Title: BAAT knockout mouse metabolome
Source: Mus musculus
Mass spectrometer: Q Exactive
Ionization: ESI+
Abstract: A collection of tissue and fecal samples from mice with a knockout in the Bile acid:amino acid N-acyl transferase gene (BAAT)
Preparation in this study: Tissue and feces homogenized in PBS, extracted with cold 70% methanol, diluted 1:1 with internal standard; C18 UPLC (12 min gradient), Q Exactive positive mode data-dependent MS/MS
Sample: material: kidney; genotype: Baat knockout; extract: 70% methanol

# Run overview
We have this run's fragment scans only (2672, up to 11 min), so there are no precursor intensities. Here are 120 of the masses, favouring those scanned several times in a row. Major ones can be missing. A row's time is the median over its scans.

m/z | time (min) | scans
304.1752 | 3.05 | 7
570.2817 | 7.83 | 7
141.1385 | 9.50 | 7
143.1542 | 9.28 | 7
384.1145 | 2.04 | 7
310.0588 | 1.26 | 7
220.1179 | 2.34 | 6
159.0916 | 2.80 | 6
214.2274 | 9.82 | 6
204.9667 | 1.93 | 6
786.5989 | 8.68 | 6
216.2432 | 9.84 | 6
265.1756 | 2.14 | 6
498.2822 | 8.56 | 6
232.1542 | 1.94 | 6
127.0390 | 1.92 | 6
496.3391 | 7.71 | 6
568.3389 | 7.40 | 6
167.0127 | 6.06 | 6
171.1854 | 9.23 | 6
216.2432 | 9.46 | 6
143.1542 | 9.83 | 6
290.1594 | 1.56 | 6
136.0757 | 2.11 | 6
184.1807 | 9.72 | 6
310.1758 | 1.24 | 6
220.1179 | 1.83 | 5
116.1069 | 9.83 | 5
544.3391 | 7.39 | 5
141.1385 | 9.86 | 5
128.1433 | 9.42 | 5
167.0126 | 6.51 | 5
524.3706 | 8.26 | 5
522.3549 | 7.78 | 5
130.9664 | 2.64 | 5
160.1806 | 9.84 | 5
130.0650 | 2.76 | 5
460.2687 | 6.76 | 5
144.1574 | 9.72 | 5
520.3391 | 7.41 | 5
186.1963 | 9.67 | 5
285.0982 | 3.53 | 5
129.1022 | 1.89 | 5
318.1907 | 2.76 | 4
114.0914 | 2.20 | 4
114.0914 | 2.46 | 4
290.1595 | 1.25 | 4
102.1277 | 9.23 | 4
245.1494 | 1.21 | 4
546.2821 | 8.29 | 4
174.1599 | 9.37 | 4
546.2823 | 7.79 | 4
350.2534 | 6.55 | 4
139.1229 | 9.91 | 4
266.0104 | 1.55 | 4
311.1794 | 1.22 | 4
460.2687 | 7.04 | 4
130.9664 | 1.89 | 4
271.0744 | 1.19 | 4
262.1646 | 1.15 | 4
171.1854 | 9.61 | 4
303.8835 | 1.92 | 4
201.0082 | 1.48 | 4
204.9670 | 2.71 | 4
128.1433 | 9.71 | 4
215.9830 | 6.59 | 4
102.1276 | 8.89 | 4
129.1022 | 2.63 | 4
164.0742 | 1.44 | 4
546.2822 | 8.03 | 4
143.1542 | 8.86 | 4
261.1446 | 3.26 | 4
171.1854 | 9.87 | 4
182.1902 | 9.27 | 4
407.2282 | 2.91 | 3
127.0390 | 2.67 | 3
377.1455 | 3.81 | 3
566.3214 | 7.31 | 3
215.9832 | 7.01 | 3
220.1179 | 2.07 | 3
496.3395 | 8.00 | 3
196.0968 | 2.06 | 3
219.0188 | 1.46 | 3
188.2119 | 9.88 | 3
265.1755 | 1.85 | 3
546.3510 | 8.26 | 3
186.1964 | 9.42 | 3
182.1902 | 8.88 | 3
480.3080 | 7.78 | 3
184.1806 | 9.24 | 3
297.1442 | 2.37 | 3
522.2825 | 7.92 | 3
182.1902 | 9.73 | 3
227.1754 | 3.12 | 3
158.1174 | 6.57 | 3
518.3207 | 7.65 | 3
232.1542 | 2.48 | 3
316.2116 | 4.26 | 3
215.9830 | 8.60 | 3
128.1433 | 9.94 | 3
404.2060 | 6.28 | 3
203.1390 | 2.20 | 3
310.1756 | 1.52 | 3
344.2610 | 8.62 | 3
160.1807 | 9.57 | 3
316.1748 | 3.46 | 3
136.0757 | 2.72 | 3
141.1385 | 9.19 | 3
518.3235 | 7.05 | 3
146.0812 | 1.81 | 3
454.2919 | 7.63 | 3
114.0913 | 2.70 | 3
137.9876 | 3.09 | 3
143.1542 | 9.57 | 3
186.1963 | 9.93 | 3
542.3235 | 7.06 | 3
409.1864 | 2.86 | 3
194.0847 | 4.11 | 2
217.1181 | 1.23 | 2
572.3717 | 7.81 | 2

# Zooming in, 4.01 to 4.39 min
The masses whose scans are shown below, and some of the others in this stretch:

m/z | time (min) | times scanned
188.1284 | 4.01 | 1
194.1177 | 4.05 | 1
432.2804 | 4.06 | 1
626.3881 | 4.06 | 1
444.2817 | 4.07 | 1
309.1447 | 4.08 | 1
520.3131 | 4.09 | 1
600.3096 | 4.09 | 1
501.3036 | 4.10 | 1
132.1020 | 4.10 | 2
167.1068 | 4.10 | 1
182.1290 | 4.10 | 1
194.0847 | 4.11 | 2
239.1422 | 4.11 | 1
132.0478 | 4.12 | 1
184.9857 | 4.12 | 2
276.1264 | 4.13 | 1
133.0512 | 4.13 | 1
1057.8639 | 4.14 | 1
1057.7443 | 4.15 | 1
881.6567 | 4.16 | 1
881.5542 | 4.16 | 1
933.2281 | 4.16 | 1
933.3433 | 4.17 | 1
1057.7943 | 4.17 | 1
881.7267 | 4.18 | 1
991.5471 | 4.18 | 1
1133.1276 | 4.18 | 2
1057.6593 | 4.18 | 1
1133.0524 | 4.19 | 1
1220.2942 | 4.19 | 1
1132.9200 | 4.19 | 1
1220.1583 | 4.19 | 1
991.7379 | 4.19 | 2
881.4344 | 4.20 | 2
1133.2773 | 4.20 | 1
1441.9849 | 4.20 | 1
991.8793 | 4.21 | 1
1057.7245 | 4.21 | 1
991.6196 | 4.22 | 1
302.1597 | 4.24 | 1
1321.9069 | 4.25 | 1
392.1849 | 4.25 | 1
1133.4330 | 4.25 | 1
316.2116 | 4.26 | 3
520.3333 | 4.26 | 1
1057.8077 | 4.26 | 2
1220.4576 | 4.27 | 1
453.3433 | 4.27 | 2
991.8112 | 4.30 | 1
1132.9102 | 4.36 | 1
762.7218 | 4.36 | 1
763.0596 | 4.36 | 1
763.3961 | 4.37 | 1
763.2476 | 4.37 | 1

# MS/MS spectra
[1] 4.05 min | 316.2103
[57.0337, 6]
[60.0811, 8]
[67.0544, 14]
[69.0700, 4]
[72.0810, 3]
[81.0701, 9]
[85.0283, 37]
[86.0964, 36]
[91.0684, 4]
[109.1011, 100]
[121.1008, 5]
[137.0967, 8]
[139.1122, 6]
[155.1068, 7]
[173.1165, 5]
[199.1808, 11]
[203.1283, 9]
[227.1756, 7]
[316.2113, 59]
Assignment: Tentatively the lipid CAR 9:1;O (C16H29NO5, [M+H]+). Confidence 0.55.
Peaks: 316.2113: C16H30NO5+ (precursor); 203.1283: C10H19O4+; 173.1165: C9H17O3+; 155.1068: C9H15O2+; 139.1122: C9H15O+; 137.0967: C9H13O+; 121.1008: C9H13+; 109.1011: C8H13+; 86.0964: C5H12N+; 85.0283: C4H5O2+; 81.0701: C6H9+; 67.0544: C5H7+; 60.0811: C3H10N+; 57.0337: C3H5O+

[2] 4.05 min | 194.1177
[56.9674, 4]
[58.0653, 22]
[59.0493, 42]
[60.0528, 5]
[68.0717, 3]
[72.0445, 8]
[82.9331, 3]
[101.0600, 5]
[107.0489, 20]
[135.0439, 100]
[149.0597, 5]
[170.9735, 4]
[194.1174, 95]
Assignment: [M]+ of C11H16NO2; best candidate, uncertain: (4-carboxyphenyl)methyl-trimethylazanium, C[N+](C)(C)Cc1ccc(C(=O)O)cc1. Confidence 0.54.
Peaks: 194.1174: C11H16NO2+ (precursor); 149.0597: C9H9O2+ loss of C2H7N; 135.0439: C8H7O2+ loss of C3H9N; 107.0489: C7H7O+ loss of C4H9NO; 101.0600: C5H9O2+ loss of C6H7N; 72.0445: C3H6NO+; 59.0493: C3H7O+; 58.0653: C3H8N+
Ranked candidates for C11H16NO2 [M]+: (4-carboxyphenyl)methyl-trimethylazanium, C[N+](C)(C)Cc1ccc(C(=O)O)cc1: 0.54; (3-carboxyphenyl)methyl-trimethylazanium, C[N+](C)(C)Cc1cccc(C(=O)O)c1: 0.06; other: 0.40

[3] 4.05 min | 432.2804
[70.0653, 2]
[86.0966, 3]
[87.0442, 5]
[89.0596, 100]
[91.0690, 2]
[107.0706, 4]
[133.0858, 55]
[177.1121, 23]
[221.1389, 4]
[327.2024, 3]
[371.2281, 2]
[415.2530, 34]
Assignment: [M+NH4]+ of C18H38O10, probably Nonaethylene glycol, OCCOCCOCCOCCOCCOCCOCCOCCOCCO. Confidence 0.88. Likely class: Organooxygen compounds.
Peaks: 415.2530: C18H39O10+ loss of NH3; 221.1389: C10H21O5+ from *CCOCCOCCOCCOCCO; 177.1121: C8H17O4+ from *CCOCCOCCOCCO; 133.0858: C6H13O3+ from *CCOCCOCCO; 89.0596: C4H9O2+ from *CCOCCO; 87.0442: C4H7O2+
Ranked candidates for C18H38O10 [M+NH4]+: Nonaethylene glycol, OCCOCCOCCOCCOCCOCCOCCOCCOCCO: 0.88; other: 0.12

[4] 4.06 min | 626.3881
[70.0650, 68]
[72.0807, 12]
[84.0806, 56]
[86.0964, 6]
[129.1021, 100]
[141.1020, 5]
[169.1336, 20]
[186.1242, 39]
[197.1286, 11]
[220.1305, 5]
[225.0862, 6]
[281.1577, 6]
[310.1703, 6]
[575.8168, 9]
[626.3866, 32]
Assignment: Likely formula C29H51N7O8 ([M+H]+, ion C29H52N7O8+). Confidence 0.72.
Peaks: 626.3866: C29H52N7O8+ (precursor); 225.0862: C10H13N2O4+; 220.1305: C9H14N7+; 197.1286: C10H17N2O2+; 186.1242: C8H16N3O2+; 169.1336: C9H17N2O+; 141.1020: C7H13N2O+; 129.1021: C6H13N2O+; 86.0964: C5H12N+; 84.0806: C5H10N+; 72.0807: C4H10N+; 70.0650: C4H8N+

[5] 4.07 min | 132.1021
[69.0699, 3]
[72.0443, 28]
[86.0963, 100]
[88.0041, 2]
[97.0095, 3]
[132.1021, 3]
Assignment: [M+H]+ of C6H13NO2; a weak lead is Leucine, CC(C)CC(N)C(=O)O or something close to it. Confidence 0.68. Likely class: Carboxylic acids and derivatives.
Peaks: 132.1021: C6H14NO2+ (precursor); 86.0963: C5H12N+ loss of CH2O2; 72.0443: C3H6NO+ loss of C3H8O

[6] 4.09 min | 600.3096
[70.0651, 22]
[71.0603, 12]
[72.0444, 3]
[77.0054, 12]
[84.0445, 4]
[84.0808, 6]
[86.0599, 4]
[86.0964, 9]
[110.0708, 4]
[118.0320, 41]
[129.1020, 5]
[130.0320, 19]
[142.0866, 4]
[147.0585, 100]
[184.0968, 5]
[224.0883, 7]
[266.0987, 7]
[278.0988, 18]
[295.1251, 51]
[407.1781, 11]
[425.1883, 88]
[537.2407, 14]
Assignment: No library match. Formula candidates: C32H46N3O6S+, score 0.21. Low-mass fragments fit 86.0964 C5H12N+, 84.0808 C5H10N+, 71.0603 C3H7N2+, 70.0651 C4H8N+. Possible markers: 70.0651 (proline immonium).

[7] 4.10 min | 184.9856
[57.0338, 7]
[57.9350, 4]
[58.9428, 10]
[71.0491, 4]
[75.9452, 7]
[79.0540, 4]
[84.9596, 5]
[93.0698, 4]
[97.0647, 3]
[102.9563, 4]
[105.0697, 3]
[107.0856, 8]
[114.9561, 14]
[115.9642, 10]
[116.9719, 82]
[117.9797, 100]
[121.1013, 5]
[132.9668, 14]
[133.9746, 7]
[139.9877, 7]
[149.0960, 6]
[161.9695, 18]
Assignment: Likely inorganic or metal-containing ion. Confidence 0.80.

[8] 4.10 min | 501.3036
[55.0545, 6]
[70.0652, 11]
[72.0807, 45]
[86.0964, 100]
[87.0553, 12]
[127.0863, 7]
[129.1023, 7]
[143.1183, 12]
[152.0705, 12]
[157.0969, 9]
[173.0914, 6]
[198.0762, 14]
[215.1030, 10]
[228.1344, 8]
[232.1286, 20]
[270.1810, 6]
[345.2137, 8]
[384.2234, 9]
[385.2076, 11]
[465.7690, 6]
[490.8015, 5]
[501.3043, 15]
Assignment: Likely formula C22H40N6O7 ([M+H]+, ion C22H41N6O7+). Confidence 0.82.
Peaks: 501.3043: C22H41N6O7+ (precursor); 385.2076: C17H29N4O6+; 384.2234: C17H30N5O5+; 345.2137: C15H29N4O5+; 270.1810: C13H24N3O3+; 232.1286: C9H18N3O4+; 228.1344: C10H18N3O3+; 198.0762: C9H12NO4+; 173.0914: C7H13N2O3+; 157.0969: C7H13N2O2+; 152.0705: C8H10NO2+; 143.1183: C7H15N2O+; 129.1023: C6H13N2O+; 127.0863: C6H11N2O+; 87.0553: C3H7N2O+; 86.0964: C5H12N+; 72.0807: C4H10N+; 70.0652: C4H8N+; 55.0545: C4H7+
Ranked candidates for C22H40N6O7 [M+H]+: CC(C)CC(NC(=O)CNC(=O)C(N)C(C)C)C(=O)NC(CC(N)=O)C(=O)NC(C(=O)O)C(C)C (in silico): 0.18; other: 0.82

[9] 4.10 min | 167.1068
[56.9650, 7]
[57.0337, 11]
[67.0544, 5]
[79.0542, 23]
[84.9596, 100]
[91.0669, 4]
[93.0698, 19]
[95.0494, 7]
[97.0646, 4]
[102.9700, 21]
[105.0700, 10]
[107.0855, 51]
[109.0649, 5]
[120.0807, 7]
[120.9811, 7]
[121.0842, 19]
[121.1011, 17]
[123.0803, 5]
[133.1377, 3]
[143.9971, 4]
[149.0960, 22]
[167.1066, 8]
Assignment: Likely formula C10H14O2 ([M+H]+, ion C10H15O2+). Confidence 0.81.
Peaks: 167.1066: C10H15O2+ (precursor); 149.0960: C10H13O+ loss of H2O; 123.0803: C8H11O+ loss of C2H4O; 121.1011: C9H13+ loss of CH2O2; 109.0649: C7H9O+ loss of C3H6O; 107.0855: C8H11+ loss of C2H4O2; 105.0700: C8H9+ loss of C2H6O2; 95.0494: C6H7O+ loss of C4H8O; 93.0698: C7H9+ loss of C3H6O2; 79.0542: C6H7+ loss of C4H8O2; 67.0544: C5H7+; 57.0337: C3H5O+

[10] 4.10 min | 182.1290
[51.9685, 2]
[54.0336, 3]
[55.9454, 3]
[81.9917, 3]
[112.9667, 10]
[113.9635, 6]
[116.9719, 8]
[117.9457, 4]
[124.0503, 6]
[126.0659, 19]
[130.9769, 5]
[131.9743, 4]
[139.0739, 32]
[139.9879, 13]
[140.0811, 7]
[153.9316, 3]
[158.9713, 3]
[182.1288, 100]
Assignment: Likely formula C9H15N3O ([M+H]+, ion C9H16N3O+). This scan alone may not settle the call. Confidence 0.82.
Peaks: 182.1288: C9H16N3O+ (precursor); 140.0811: C6H10N3O+ loss of C3H6; 139.0739: C6H9N3O+•; 126.0659: C5H8N3O+ loss of C4H8; 124.0503: C5H6N3O+ loss of C4H10; 54.0336: C3H4N+

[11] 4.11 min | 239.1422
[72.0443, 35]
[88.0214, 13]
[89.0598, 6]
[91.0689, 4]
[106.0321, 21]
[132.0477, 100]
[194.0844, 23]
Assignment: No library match. Formula candidates: C9H23N2O3S+, score 0.17. Precursor loses C2H7N to 194.0844. Low-mass fragments fit 89.0598 C4H9O2+.

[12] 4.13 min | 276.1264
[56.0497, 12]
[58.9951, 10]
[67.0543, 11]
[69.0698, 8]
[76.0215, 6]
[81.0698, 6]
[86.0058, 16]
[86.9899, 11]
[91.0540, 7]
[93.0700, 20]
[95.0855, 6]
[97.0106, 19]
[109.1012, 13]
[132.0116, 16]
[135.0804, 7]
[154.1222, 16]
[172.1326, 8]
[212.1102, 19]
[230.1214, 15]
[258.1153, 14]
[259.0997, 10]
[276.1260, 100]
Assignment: [M+H]+ of C12H21NO4S; best candidate, uncertain: 2-(7-carboxyheptyl)-1,3-thiazolidine-4-carboxylic acid, O=C(O)CCCCCCCC1NC(C(=O)O)CS1. Confidence 0.67. Likely class: Carboxylic acids and derivatives.
Peaks: 276.1260: C12H22NO4S+ (precursor); 259.0997: C12H19O4S+ loss of NH3; 258.1153: C12H20NO3S+ loss of H2O; 230.1214: C11H20NO2S+ loss of CH2O2; 212.1102: C11H18NOS+ loss of CH2O2 + H2O; 172.1326: C9H18NO2+; 154.1222: C9H16NO+; 135.0804: C9H11O+; 132.0116: C4H6NO2S+; 109.1012: C8H13+; 97.0106: C5H5S+; 95.0855: C7H11+; 93.0700: C7H9+; 91.0540: C7H7+; 86.9899: C3H3OS+; 86.0058: C3H4NS+; 81.0698: C6H9+; 76.0215: C2H6NS+; 69.0698: C5H9+; 67.0543: C5H7+; 58.9951: C2H3S+; 56.0497: C3H6N+
Ranked candidates for C12H21NO4S [M+H]+: 2-(7-carboxyheptyl)-1,3-thiazolidine-4-carboxylic acid, O=C(O)CCCCCCCC1NC(C(=O)O)CS1: 0.67; other: 0.33

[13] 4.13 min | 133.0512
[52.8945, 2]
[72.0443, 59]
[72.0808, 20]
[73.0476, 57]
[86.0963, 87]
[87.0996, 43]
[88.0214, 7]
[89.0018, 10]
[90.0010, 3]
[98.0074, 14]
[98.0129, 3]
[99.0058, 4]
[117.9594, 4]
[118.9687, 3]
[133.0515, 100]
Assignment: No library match. No confident formula. Low-mass fragments fit 72.0808 C4H10N+, 72.0443 C3H6NO+.

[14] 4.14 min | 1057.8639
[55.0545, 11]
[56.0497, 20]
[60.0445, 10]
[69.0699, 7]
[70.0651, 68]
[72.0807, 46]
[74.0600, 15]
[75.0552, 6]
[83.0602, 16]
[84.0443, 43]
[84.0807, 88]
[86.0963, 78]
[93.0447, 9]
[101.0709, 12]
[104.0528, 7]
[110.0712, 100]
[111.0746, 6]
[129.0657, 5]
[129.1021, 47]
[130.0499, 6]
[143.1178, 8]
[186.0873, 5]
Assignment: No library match. No confident formula. Low-mass fragments fit 143.1178 C7H15N2O+, 130.0499 C5H8NO3+, 129.1021 C6H13N2O+, 129.0657 C5H9N2O2+, 110.0712 C5H8N3+, 101.0709 C4H9N2O+, 93.0447 C5H5N2+, 86.0963 C5H12N+, 84.0807 C5H10N+, 84.0443 C4H6NO+, 83.0602 C4H7N2+, 75.0552 C2H7N2O+, 74.0600 C3H8NO+, 72.0807 C4H10N+, 70.0651 C4H8N+, 69.0699 C5H9+, 60.0445 C2H6NO+, 56.0497 C3H6N+, 55.0545 C4H7+. Possible markers: 110.0712 (histidine immonium), 86.0963 (leucine or isoleucine immonium), 84.0807 (lysine or pipecolate immonium).

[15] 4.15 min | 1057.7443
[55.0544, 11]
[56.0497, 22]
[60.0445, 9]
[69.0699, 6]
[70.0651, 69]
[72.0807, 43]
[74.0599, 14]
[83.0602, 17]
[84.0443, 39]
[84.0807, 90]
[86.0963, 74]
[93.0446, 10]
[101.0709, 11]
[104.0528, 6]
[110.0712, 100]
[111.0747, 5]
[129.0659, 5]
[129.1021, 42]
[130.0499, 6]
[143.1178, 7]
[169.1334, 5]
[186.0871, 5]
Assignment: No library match. No confident formula. Low-mass fragments fit 169.1334 C9H17N2O+, 143.1178 C7H15N2O+, 130.0499 C5H8NO3+, 129.1021 C6H13N2O+, 129.0659 C5H9N2O2+, 110.0712 C5H8N3+, 101.0709 C4H9N2O+, 93.0446 C5H5N2+, 86.0963 C5H12N+, 84.0807 C5H10N+, 84.0443 C4H6NO+, 83.0602 C4H7N2+, 74.0599 C3H8NO+, 72.0807 C4H10N+, 70.0651 C4H8N+, 69.0699 C5H9+, 60.0445 C2H6NO+, 56.0497 C3H6N+, 55.0544 C4H7+. Possible markers: 110.0712 (histidine immonium), 86.0963 (leucine or isoleucine immonium), 84.0807 (lysine or pipecolate immonium).

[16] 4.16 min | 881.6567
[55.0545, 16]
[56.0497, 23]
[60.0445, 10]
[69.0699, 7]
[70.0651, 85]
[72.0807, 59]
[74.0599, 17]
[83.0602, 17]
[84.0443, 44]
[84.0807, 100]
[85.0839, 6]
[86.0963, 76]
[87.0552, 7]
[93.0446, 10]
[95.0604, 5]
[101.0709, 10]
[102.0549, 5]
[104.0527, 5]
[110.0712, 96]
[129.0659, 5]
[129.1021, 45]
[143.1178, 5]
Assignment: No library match. No confident formula. Low-mass fragments fit 143.1178 C7H15N2O+, 129.1021 C6H13N2O+, 110.0712 C5H8N3+, 102.0549 C4H8NO2+, 101.0709 C4H9N2O+, 93.0446 C5H5N2+, 87.0552 C3H7N2O+, 86.0963 C5H12N+, 84.0807 C5H10N+, 84.0443 C4H6NO+, 83.0602 C4H7N2+, 74.0599 C3H8NO+, 72.0807 C4H10N+, 70.0651 C4H8N+, 69.0699 C5H9+, 60.0445 C2H6NO+, 56.0497 C3H6N+, 55.0545 C4H7+. Possible markers: 110.0712 (histidine immonium), 86.0963 (leucine or isoleucine immonium), 84.0807 (lysine or pipecolate immonium).

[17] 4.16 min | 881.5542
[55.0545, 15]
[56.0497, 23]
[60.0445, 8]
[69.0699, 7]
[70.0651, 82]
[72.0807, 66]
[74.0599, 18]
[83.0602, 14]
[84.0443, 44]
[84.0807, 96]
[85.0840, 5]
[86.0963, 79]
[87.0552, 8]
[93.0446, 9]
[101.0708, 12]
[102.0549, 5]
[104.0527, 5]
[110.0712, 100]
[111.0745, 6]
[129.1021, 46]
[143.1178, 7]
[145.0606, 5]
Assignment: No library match. No confident formula. Low-mass fragments fit 145.0606 C5H9N2O3+, 143.1178 C7H15N2O+, 129.1021 C6H13N2O+, 110.0712 C5H8N3+, 102.0549 C4H8NO2+, 101.0708 C4H9N2O+, 93.0446 C5H5N2+, 87.0552 C3H7N2O+, 86.0963 C5H12N+, 84.0807 C5H10N+, 84.0443 C4H6NO+, 83.0602 C4H7N2+, 74.0599 C3H8NO+, 72.0807 C4H10N+, 70.0651 C4H8N+, 69.0699 C5H9+, 60.0445 C2H6NO+, 56.0497 C3H6N+, 55.0545 C4H7+. Possible markers: 110.0712 (histidine immonium), 86.0963 (leucine or isoleucine immonium), 84.0807 (lysine or pipecolate immonium).

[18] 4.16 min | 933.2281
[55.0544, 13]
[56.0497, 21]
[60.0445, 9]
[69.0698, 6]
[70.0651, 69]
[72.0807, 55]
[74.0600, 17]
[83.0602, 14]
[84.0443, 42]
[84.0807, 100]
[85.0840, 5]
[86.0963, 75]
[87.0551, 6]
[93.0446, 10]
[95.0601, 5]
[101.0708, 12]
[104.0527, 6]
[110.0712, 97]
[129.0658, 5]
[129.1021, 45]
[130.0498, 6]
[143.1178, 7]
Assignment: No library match. No confident formula. Low-mass fragments fit 143.1178 C7H15N2O+, 130.0498 C5H8NO3+, 129.1021 C6H13N2O+, 129.0658 C5H9N2O2+, 110.0712 C5H8N3+, 101.0708 C4H9N2O+, 95.0601 C5H7N2+, 93.0446 C5H5N2+, 87.0551 C3H7N2O+, 86.0963 C5H12N+, 84.0807 C5H10N+, 84.0443 C4H6NO+, 83.0602 C4H7N2+, 74.0600 C3H8NO+, 72.0807 C4H10N+, 70.0651 C4H8N+, 69.0698 C5H9+, 60.0445 C2H6NO+, 56.0497 C3H6N+, 55.0544 C4H7+. Possible markers: 110.0712 (histidine immonium), 86.0963 (leucine or isoleucine immonium), 84.0807 (lysine or pipecolate immonium).

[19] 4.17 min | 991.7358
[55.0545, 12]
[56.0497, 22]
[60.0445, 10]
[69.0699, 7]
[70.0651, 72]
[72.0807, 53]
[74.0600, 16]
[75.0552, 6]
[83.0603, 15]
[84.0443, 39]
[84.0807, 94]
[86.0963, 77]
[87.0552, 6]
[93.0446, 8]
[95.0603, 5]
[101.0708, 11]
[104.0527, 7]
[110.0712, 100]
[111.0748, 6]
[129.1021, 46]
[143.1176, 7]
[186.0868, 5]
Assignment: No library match. No confident formula. Low-mass fragments fit 143.1176 C7H15N2O+, 129.1021 C6H13N2O+, 110.0712 C5H8N3+, 101.0708 C4H9N2O+, 93.0446 C5H5N2+, 87.0552 C3H7N2O+, 86.0963 C5H12N+, 84.0807 C5H10N+, 84.0443 C4H6NO+, 83.0603 C4H7N2+, 75.0552 C2H7N2O+, 74.0600 C3H8NO+, 72.0807 C4H10N+, 70.0651 C4H8N+, 69.0699 C5H9+, 60.0445 C2H6NO+, 56.0497 C3H6N+, 55.0545 C4H7+. Possible markers: 110.0712 (histidine immonium), 86.0963 (leucine or isoleucine immonium), 84.0807 (lysine or pipecolate immonium).

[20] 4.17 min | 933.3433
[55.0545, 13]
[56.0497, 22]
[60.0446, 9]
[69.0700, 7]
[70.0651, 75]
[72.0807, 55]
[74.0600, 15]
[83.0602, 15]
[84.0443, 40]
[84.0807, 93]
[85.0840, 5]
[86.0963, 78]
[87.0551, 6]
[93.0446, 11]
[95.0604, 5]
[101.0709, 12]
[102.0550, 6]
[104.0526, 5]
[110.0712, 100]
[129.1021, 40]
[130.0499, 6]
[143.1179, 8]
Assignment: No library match. No confident formula. Low-mass fragments fit 143.1179 C7H15N2O+, 130.0499 C5H8NO3+, 129.1021 C6H13N2O+, 110.0712 C5H8N3+, 102.0550 C4H8NO2+, 101.0709 C4H9N2O+, 95.0604 C5H7N2+, 93.0446 C5H5N2+, 87.0551 C3H7N2O+, 86.0963 C5H12N+, 84.0807 C5H10N+, 84.0443 C4H6NO+, 83.0602 C4H7N2+, 74.0600 C3H8NO+, 72.0807 C4H10N+, 70.0651 C4H8N+, 69.0700 C5H9+, 60.0446 C2H6NO+, 56.0497 C3H6N+, 55.0545 C4H7+. Possible markers: 110.0712 (histidine immonium), 86.0963 (leucine or isoleucine immonium), 84.0807 (lysine or pipecolate immonium).

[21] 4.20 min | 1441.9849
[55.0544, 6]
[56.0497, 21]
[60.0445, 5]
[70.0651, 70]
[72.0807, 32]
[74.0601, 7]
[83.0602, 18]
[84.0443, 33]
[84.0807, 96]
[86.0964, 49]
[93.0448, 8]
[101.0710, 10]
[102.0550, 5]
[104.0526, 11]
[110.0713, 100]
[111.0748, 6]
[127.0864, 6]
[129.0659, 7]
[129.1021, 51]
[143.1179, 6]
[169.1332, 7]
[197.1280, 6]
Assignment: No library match. No confident formula. Low-mass fragments fit 169.1332 C9H17N2O+, 143.1179 C7H15N2O+, 129.1021 C6H13N2O+, 129.0659 C5H9N2O2+, 127.0864 C6H11N2O+, 110.0713 C5H8N3+, 102.0550 C4H8NO2+, 101.0710 C4H9N2O+, 93.0448 C5H5N2+, 86.0964 C5H12N+, 84.0807 C5H10N+, 84.0443 C4H6NO+, 83.0602 C4H7N2+, 74.0601 C3H8NO+, 72.0807 C4H10N+, 70.0651 C4H8N+, 60.0445 C2H6NO+, 56.0497 C3H6N+, 55.0544 C4H7+. Possible markers: 110.0713 (histidine immonium), 86.0964 (leucine or isoleucine immonium), 84.0807 (lysine or pipecolate immonium).

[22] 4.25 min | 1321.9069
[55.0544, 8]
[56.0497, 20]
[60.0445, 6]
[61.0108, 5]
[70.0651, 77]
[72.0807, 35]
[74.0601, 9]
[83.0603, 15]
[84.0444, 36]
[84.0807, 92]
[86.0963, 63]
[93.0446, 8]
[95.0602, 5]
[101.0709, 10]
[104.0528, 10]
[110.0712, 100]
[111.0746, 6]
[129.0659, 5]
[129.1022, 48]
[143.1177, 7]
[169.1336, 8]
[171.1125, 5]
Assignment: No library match. No confident formula. Low-mass fragments fit 171.1125 C8H15N2O2+, 169.1336 C9H17N2O+, 143.1177 C7H15N2O+, 129.1022 C6H13N2O+, 110.0712 C5H8N3+, 101.0709 C4H9N2O+, 95.0602 C5H7N2+, 93.0446 C5H5N2+, 86.0963 C5H12N+, 84.0807 C5H10N+, 84.0444 C4H6NO+, 83.0603 C4H7N2+, 74.0601 C3H8NO+, 72.0807 C4H10N+, 70.0651 C4H8N+, 60.0445 C2H6NO+, 56.0497 C3H6N+, 55.0544 C4H7+. Possible markers: 110.0712 (histidine immonium), 86.0963 (leucine or isoleucine immonium), 84.0807 (lysine or pipecolate immonium).

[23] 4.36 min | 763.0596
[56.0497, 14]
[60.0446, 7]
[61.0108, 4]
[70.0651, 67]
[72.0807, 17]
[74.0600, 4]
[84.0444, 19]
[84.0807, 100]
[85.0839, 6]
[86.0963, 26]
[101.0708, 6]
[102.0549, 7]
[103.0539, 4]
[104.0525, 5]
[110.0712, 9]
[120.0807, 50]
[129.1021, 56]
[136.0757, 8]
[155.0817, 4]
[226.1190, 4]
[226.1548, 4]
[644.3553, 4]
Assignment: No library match. No confident formula. Low-mass fragments fit 136.0757 C8H10NO+, 129.1021 C6H13N2O+, 120.0807 C8H10N+, 110.0712 C5H8N3+, 102.0549 C4H8NO2+, 101.0708 C4H9N2O+, 86.0963 C5H12N+, 84.0807 C5H10N+, 84.0444 C4H6NO+, 72.0807 C4H10N+, 70.0651 C4H8N+, 60.0446 C2H6NO+, 56.0497 C3H6N+. Possible markers: 120.0807 (phenylalanine immonium), 86.0963 (leucine or isoleucine immonium), 84.0807 (lysine or pipecolate immonium).

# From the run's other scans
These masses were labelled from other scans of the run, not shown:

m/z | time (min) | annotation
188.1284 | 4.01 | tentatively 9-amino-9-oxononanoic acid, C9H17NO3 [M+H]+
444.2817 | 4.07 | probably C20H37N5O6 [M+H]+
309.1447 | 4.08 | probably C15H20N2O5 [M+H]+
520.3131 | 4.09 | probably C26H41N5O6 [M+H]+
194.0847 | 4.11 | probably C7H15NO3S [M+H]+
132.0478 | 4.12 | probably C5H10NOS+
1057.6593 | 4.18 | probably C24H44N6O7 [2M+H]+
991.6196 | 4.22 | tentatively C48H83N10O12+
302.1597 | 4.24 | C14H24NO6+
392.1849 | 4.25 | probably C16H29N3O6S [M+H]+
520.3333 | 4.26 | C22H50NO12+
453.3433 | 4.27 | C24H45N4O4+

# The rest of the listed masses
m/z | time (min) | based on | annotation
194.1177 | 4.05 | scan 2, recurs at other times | tentatively (4-carboxyphenyl)methyl-trimethylazanium, C11H16NO2 [M]+, usually a lab contaminant (perhaps background, or a peak's tail)
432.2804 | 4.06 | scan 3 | likely Nonaethylene glycol, C18H38O10 [M+NH4]+, usually a lab contaminant
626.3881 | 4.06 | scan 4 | probably C29H51N7O8 [M+H]+
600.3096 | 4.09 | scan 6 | unknown
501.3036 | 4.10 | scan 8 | probably C22H40N6O7 [M+H]+
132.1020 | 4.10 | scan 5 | tentatively Leucine or an isomer, C6H13NO2 [M+H]+
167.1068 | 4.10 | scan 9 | probably C10H14O2 [M+H]+
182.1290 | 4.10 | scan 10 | probably C9H15N3O [M+H]+
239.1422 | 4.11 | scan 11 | unknown
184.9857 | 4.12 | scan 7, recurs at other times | probably an inorganic or metal-containing ion (perhaps background, or a peak's tail)
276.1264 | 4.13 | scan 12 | tentatively 2-(7-carboxyheptyl)-1,3-thiazolidine-4-carboxylic acid, C12H21NO4S [M+H]+
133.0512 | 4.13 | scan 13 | unknown
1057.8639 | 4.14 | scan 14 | unknown
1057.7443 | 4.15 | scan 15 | unknown
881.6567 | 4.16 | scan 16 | unknown
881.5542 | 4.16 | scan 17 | unknown
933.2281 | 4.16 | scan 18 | unknown
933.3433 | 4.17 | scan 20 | unknown
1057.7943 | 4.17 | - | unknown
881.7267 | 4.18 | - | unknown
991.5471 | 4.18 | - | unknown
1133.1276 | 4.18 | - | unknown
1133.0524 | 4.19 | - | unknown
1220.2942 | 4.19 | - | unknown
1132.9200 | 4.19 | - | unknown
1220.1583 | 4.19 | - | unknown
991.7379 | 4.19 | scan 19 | unknown
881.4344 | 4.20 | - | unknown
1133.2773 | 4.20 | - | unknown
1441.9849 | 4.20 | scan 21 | unknown
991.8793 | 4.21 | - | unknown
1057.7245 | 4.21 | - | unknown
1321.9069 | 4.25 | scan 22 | unknown
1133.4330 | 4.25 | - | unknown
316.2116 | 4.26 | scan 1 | tentatively CAR 9:1;O, C16H29NO5 [M+H]+
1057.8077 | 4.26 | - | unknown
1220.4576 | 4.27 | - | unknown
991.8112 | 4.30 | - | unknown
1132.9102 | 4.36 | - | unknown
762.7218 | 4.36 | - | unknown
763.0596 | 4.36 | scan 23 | unknown
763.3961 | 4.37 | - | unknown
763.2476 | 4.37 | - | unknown